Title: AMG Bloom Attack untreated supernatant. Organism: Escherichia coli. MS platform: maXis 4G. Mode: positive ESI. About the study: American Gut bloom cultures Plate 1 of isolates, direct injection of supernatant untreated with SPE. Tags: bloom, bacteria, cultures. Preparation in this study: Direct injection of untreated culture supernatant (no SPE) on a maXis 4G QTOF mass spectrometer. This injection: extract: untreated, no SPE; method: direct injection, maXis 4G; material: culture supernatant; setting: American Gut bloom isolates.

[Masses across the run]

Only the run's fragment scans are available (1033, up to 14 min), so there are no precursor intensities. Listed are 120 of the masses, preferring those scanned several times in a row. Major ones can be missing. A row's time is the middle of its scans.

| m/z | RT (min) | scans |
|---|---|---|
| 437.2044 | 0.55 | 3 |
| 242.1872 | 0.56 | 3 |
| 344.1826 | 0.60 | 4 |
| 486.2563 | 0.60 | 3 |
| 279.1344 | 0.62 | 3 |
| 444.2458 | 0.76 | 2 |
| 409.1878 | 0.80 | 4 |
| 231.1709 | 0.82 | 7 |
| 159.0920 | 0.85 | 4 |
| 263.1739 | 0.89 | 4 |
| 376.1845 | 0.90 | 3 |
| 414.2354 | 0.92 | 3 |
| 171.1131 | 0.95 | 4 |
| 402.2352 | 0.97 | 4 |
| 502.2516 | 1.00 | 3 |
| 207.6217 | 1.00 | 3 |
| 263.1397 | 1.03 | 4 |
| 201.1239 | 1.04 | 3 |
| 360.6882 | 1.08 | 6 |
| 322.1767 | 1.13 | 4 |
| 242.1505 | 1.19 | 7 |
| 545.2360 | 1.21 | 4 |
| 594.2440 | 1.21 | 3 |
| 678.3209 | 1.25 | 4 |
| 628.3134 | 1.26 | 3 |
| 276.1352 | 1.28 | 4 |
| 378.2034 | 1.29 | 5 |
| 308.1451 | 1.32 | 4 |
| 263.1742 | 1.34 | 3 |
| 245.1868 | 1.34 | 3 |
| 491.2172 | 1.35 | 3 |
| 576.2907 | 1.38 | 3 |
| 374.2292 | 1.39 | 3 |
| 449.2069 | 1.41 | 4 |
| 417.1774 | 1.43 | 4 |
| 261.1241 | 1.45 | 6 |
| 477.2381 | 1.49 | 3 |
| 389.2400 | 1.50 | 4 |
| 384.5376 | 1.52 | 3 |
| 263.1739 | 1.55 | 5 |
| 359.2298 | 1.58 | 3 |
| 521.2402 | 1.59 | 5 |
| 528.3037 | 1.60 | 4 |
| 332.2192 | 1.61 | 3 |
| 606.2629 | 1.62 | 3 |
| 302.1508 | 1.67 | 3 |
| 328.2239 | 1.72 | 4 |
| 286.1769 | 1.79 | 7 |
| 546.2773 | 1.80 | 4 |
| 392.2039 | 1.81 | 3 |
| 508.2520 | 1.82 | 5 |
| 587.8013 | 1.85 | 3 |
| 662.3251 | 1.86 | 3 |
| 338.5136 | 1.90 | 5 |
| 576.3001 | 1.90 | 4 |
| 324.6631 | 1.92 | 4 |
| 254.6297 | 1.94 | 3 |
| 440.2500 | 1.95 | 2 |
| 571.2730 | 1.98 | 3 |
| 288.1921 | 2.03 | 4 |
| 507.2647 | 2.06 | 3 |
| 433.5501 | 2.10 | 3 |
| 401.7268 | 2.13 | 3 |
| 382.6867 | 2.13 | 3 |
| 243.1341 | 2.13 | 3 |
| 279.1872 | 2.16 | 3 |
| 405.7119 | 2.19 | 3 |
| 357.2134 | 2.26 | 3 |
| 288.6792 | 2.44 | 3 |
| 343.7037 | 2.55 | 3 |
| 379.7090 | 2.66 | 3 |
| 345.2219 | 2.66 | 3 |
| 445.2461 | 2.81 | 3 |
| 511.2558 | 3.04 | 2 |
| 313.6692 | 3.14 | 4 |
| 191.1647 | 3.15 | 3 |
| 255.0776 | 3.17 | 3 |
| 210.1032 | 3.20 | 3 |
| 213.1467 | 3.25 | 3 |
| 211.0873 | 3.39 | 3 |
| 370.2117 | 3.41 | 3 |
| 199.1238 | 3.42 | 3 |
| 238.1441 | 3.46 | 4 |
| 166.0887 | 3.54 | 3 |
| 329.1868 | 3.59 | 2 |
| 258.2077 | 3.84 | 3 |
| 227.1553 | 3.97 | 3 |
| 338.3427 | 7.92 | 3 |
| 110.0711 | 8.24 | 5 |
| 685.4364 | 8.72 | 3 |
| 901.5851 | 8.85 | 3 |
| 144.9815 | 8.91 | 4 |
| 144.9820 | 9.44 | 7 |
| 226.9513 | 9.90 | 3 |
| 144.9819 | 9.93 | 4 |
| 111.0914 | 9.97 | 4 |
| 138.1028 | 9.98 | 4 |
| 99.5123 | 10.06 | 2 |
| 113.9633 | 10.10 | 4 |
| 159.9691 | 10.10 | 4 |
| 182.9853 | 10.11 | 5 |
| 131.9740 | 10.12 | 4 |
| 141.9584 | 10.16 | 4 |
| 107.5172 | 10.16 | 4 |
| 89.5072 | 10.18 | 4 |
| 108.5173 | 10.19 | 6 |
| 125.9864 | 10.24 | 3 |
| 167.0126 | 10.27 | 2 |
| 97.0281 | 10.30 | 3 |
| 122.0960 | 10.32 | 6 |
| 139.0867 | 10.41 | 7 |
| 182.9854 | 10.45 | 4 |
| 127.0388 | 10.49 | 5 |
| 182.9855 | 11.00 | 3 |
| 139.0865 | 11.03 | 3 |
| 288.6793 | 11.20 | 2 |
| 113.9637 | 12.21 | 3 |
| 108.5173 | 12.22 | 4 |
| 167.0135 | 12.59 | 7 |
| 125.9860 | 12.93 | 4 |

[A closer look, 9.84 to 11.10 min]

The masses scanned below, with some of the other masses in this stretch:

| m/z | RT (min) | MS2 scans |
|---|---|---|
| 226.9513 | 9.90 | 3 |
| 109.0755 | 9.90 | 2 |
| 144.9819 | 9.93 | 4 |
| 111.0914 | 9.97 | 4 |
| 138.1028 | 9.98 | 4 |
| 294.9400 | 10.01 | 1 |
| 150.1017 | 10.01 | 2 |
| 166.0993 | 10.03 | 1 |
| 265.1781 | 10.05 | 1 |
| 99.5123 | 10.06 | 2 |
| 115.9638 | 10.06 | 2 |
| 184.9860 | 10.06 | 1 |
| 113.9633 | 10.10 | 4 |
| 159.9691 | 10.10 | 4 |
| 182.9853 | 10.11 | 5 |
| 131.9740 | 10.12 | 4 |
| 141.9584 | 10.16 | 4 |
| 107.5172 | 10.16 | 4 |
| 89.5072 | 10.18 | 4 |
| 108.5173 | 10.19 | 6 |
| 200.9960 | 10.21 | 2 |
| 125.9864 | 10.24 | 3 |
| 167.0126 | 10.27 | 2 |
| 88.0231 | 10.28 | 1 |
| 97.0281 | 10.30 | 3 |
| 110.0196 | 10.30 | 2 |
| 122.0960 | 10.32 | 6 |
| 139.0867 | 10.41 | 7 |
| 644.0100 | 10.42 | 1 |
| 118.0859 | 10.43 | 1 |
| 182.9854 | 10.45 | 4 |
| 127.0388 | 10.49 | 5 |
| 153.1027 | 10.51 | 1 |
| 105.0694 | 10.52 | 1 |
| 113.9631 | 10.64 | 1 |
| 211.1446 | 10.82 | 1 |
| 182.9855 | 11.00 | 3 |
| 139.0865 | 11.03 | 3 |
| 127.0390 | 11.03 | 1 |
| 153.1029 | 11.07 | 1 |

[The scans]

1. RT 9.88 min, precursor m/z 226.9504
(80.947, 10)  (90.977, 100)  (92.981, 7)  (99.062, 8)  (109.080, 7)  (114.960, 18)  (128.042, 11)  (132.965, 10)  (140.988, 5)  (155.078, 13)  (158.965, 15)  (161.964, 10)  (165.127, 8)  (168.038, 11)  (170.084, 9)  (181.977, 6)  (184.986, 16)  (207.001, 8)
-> Reads as salt cluster ion. This scan alone may not settle the call. Estimated probability 0.93.

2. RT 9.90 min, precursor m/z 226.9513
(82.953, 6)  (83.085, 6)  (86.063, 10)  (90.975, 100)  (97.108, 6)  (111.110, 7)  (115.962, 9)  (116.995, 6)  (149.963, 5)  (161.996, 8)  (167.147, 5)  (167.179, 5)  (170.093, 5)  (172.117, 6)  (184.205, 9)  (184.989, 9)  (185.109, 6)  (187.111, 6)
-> Reads as salt cluster ion. This scan alone may not settle the call. Estimated probability 0.95.

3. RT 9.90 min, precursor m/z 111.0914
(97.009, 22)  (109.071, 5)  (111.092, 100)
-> Composition C6H11N2+; not identified further. This scan alone may not settle the call.

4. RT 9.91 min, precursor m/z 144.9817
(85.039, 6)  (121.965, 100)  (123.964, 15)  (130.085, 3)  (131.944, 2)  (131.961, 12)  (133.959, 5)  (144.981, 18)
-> Reads as inorganic or metal-containing ion. Estimated probability 0.80.

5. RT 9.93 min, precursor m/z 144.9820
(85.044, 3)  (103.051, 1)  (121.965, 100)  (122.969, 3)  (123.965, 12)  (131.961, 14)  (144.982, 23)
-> Reads as inorganic or metal-containing ion. Estimated probability 0.80.

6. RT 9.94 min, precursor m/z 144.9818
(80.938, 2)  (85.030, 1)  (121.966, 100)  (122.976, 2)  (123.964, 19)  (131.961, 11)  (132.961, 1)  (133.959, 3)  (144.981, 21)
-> Reads as inorganic or metal-containing ion. Estimated probability 0.80.

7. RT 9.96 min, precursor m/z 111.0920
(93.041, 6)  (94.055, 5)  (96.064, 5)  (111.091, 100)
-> Composition C6H11N2+; not identified further.

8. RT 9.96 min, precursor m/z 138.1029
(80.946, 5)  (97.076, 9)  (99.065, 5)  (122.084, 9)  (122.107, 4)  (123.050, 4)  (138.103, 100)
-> Best ion formula, uncertain: C7H12N3+.

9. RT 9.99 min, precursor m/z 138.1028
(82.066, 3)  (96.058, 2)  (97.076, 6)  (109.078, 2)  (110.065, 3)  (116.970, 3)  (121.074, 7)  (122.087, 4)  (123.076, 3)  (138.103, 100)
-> Composition C7H12N3+; not identified further.

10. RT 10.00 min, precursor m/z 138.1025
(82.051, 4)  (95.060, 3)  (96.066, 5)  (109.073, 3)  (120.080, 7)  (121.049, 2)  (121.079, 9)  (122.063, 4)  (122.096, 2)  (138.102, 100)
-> Ion C7H12N3+, likely [M+H]+ of C7H11N3; structure open.

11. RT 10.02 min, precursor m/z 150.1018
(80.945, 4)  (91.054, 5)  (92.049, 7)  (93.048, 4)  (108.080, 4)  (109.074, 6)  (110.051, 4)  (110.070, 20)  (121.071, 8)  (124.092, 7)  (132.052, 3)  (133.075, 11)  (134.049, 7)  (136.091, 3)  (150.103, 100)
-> Losses from the precursor: NH3 to 133.075. Low-mass fragments fit 91.054 C7H7+.

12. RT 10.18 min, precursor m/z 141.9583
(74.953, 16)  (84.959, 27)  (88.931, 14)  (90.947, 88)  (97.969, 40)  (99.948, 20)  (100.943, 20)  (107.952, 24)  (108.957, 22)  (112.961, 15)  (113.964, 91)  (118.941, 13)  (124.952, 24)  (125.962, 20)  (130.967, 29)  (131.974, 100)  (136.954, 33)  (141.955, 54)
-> Reads as inorganic or metal-containing ion. Estimated probability 0.80.

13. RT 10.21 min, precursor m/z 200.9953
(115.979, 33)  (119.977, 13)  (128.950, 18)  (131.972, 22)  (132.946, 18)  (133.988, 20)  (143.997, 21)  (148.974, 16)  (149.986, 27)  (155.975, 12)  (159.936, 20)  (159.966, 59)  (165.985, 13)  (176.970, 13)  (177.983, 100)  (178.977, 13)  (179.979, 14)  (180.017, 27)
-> Reads as inorganic or metal-containing ion. This scan alone may not settle the call. Estimated probability 0.78.

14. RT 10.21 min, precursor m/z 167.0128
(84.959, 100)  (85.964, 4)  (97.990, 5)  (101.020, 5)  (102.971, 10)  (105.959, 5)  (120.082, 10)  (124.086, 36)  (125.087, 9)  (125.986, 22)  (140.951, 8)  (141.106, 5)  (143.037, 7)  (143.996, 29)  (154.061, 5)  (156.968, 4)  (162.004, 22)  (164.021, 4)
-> Reads as calcium adduct ion (CaC5H7N2O2+). Estimated probability 0.89.

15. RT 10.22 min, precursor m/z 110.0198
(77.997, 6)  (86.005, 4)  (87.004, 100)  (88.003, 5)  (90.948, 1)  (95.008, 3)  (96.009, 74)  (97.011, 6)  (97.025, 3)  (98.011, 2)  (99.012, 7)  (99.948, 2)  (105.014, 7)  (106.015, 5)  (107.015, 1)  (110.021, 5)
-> Reads as inorganic or metal-containing ion. Estimated probability 0.81.

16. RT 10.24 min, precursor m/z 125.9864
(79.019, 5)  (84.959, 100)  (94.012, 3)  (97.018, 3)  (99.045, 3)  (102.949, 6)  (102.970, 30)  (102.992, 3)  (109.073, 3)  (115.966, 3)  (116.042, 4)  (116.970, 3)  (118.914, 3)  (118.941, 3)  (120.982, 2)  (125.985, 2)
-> Reads as inorganic or metal-containing ion. Estimated probability 0.80.

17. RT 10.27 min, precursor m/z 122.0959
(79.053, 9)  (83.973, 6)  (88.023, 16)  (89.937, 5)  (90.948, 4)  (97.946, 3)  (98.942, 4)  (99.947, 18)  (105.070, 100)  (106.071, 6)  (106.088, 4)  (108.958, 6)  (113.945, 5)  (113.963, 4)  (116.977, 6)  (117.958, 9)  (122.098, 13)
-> Composition C8H12N+; not identified further. Estimated probability 0.98. Class: Benzene and substituted derivatives.

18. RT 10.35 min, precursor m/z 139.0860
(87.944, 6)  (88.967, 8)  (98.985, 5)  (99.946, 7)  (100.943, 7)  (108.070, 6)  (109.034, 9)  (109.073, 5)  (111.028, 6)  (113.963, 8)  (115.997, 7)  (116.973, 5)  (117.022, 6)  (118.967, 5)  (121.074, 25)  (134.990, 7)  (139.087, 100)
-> Composition C7H11N2O+; not identified further. This scan alone may not settle the call.

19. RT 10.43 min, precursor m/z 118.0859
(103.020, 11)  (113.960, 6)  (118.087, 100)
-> Best ion formula, uncertain: C5H12NO2+. This scan alone may not settle the call.

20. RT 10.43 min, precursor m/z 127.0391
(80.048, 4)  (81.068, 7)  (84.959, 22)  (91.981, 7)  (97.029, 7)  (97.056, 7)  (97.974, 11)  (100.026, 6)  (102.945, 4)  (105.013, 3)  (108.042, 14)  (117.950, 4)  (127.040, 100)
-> Losses from the precursor: CH2O to 97.029. Best ion formula, uncertain: C6H7O3+. This scan alone may not settle the call.

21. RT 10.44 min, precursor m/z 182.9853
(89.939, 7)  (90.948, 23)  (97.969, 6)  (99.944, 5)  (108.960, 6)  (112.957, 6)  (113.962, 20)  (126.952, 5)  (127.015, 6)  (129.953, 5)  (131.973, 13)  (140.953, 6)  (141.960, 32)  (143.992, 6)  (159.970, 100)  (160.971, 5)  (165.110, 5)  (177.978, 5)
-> Reads as inorganic or metal-containing ion. Estimated probability 0.80.

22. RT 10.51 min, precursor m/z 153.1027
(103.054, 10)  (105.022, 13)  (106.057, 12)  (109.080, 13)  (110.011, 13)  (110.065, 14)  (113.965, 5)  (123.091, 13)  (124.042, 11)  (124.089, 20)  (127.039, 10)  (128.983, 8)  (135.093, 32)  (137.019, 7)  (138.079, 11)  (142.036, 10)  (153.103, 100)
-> Losses from the precursor: H2O to 135.093, CH2O to 123.091. Best ion formula, uncertain: C8H13N2O+.

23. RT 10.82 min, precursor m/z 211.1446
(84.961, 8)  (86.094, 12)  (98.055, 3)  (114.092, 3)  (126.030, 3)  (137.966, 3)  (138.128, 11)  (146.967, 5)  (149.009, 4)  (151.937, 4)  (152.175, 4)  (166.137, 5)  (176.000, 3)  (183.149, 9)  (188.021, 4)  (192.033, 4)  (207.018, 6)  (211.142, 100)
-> Losses from the precursor: CO to 183.149. Low-mass fragments fit 138.128 C9H16N+, 114.092 C6H12NO+.

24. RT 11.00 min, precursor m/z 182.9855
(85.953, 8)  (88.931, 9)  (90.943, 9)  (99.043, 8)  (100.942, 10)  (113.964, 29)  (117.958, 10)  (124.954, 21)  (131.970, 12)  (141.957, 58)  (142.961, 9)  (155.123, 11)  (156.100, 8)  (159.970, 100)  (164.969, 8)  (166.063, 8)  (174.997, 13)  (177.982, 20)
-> Reads as inorganic or metal-containing ion. This scan alone may not settle the call. Estimated probability 0.78.

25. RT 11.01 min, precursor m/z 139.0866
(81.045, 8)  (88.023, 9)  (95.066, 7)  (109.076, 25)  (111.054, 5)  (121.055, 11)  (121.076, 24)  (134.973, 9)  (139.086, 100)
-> Ion C7H11N2O+, likely [M+H]+ of C7H10N2O; structure open. Estimated probability 0.95.
Structure candidates for C7H10N2O [M+H]+, most likely first:
2-(3-methyloxetan-3-yl)-1H-imidazole, CC1(c2ncc[nH]2)COC1, p=20%
2-(1H-imidazol-2-yl)but-3-en-1-ol, C=CC(CO)c1ncc[nH]1, p=5%
(2-prop-2-enylimidazol-1-yl)methanol, C=CCc1nccn1CO, p=3%
something else, p=72%

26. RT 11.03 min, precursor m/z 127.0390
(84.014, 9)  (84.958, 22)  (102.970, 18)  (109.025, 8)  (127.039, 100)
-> Best ion formula, uncertain: C6H7O3+.

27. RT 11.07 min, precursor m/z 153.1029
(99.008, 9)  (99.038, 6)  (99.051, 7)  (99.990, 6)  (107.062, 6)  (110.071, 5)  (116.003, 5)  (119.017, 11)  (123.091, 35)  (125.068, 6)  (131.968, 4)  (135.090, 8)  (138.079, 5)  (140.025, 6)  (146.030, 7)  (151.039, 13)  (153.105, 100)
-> Losses from the precursor: CH2O to 123.091. Low-mass fragments fit 123.091 C7H11N2+.

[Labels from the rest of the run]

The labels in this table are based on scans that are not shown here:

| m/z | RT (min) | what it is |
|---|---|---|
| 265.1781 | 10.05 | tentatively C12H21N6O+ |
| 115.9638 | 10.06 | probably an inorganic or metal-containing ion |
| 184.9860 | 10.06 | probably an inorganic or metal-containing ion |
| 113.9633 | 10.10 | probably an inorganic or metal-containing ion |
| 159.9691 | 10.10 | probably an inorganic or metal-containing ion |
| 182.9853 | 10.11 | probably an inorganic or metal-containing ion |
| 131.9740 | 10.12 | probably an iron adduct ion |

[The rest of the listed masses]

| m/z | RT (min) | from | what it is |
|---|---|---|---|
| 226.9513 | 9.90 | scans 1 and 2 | probably a salt cluster ion |
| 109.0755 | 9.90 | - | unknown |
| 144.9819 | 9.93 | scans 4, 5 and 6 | probably an inorganic or metal-containing ion |
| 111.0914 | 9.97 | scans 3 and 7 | probably C6H11N2+ |
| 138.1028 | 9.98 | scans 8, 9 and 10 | probably C7H11N3 [M+H]+ |
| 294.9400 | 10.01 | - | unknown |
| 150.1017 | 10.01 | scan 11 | unknown |
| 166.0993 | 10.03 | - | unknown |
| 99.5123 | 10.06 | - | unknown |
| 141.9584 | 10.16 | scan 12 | probably an inorganic or metal-containing ion |
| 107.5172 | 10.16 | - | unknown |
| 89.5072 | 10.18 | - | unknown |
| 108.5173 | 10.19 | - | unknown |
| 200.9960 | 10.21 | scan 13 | probably an inorganic or metal-containing ion |
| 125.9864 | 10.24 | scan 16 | probably an inorganic or metal-containing ion |
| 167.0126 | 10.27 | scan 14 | probably a calcium adduct ion |
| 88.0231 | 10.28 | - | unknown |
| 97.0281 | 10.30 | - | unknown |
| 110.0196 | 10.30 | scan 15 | probably an inorganic or metal-containing ion |
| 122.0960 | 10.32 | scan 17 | C8H12N+ |
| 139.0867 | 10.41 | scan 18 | probably C7H11N2O+ |
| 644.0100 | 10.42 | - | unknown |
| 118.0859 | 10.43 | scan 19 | tentatively C5H12NO2+ |
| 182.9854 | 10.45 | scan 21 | probably an inorganic or metal-containing ion |
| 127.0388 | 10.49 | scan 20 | tentatively C6H7O3+ |
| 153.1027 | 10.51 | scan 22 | tentatively C8H13N2O+ |
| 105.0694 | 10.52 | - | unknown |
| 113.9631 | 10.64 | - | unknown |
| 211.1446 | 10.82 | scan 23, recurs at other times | unknown (perhaps background, or a peak's tail) |
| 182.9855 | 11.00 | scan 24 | probably an inorganic or metal-containing ion |
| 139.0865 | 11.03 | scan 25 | probably C7H10N2O [M+H]+ |
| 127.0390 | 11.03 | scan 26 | tentatively C6H7O3+ |
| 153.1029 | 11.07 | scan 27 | unknown |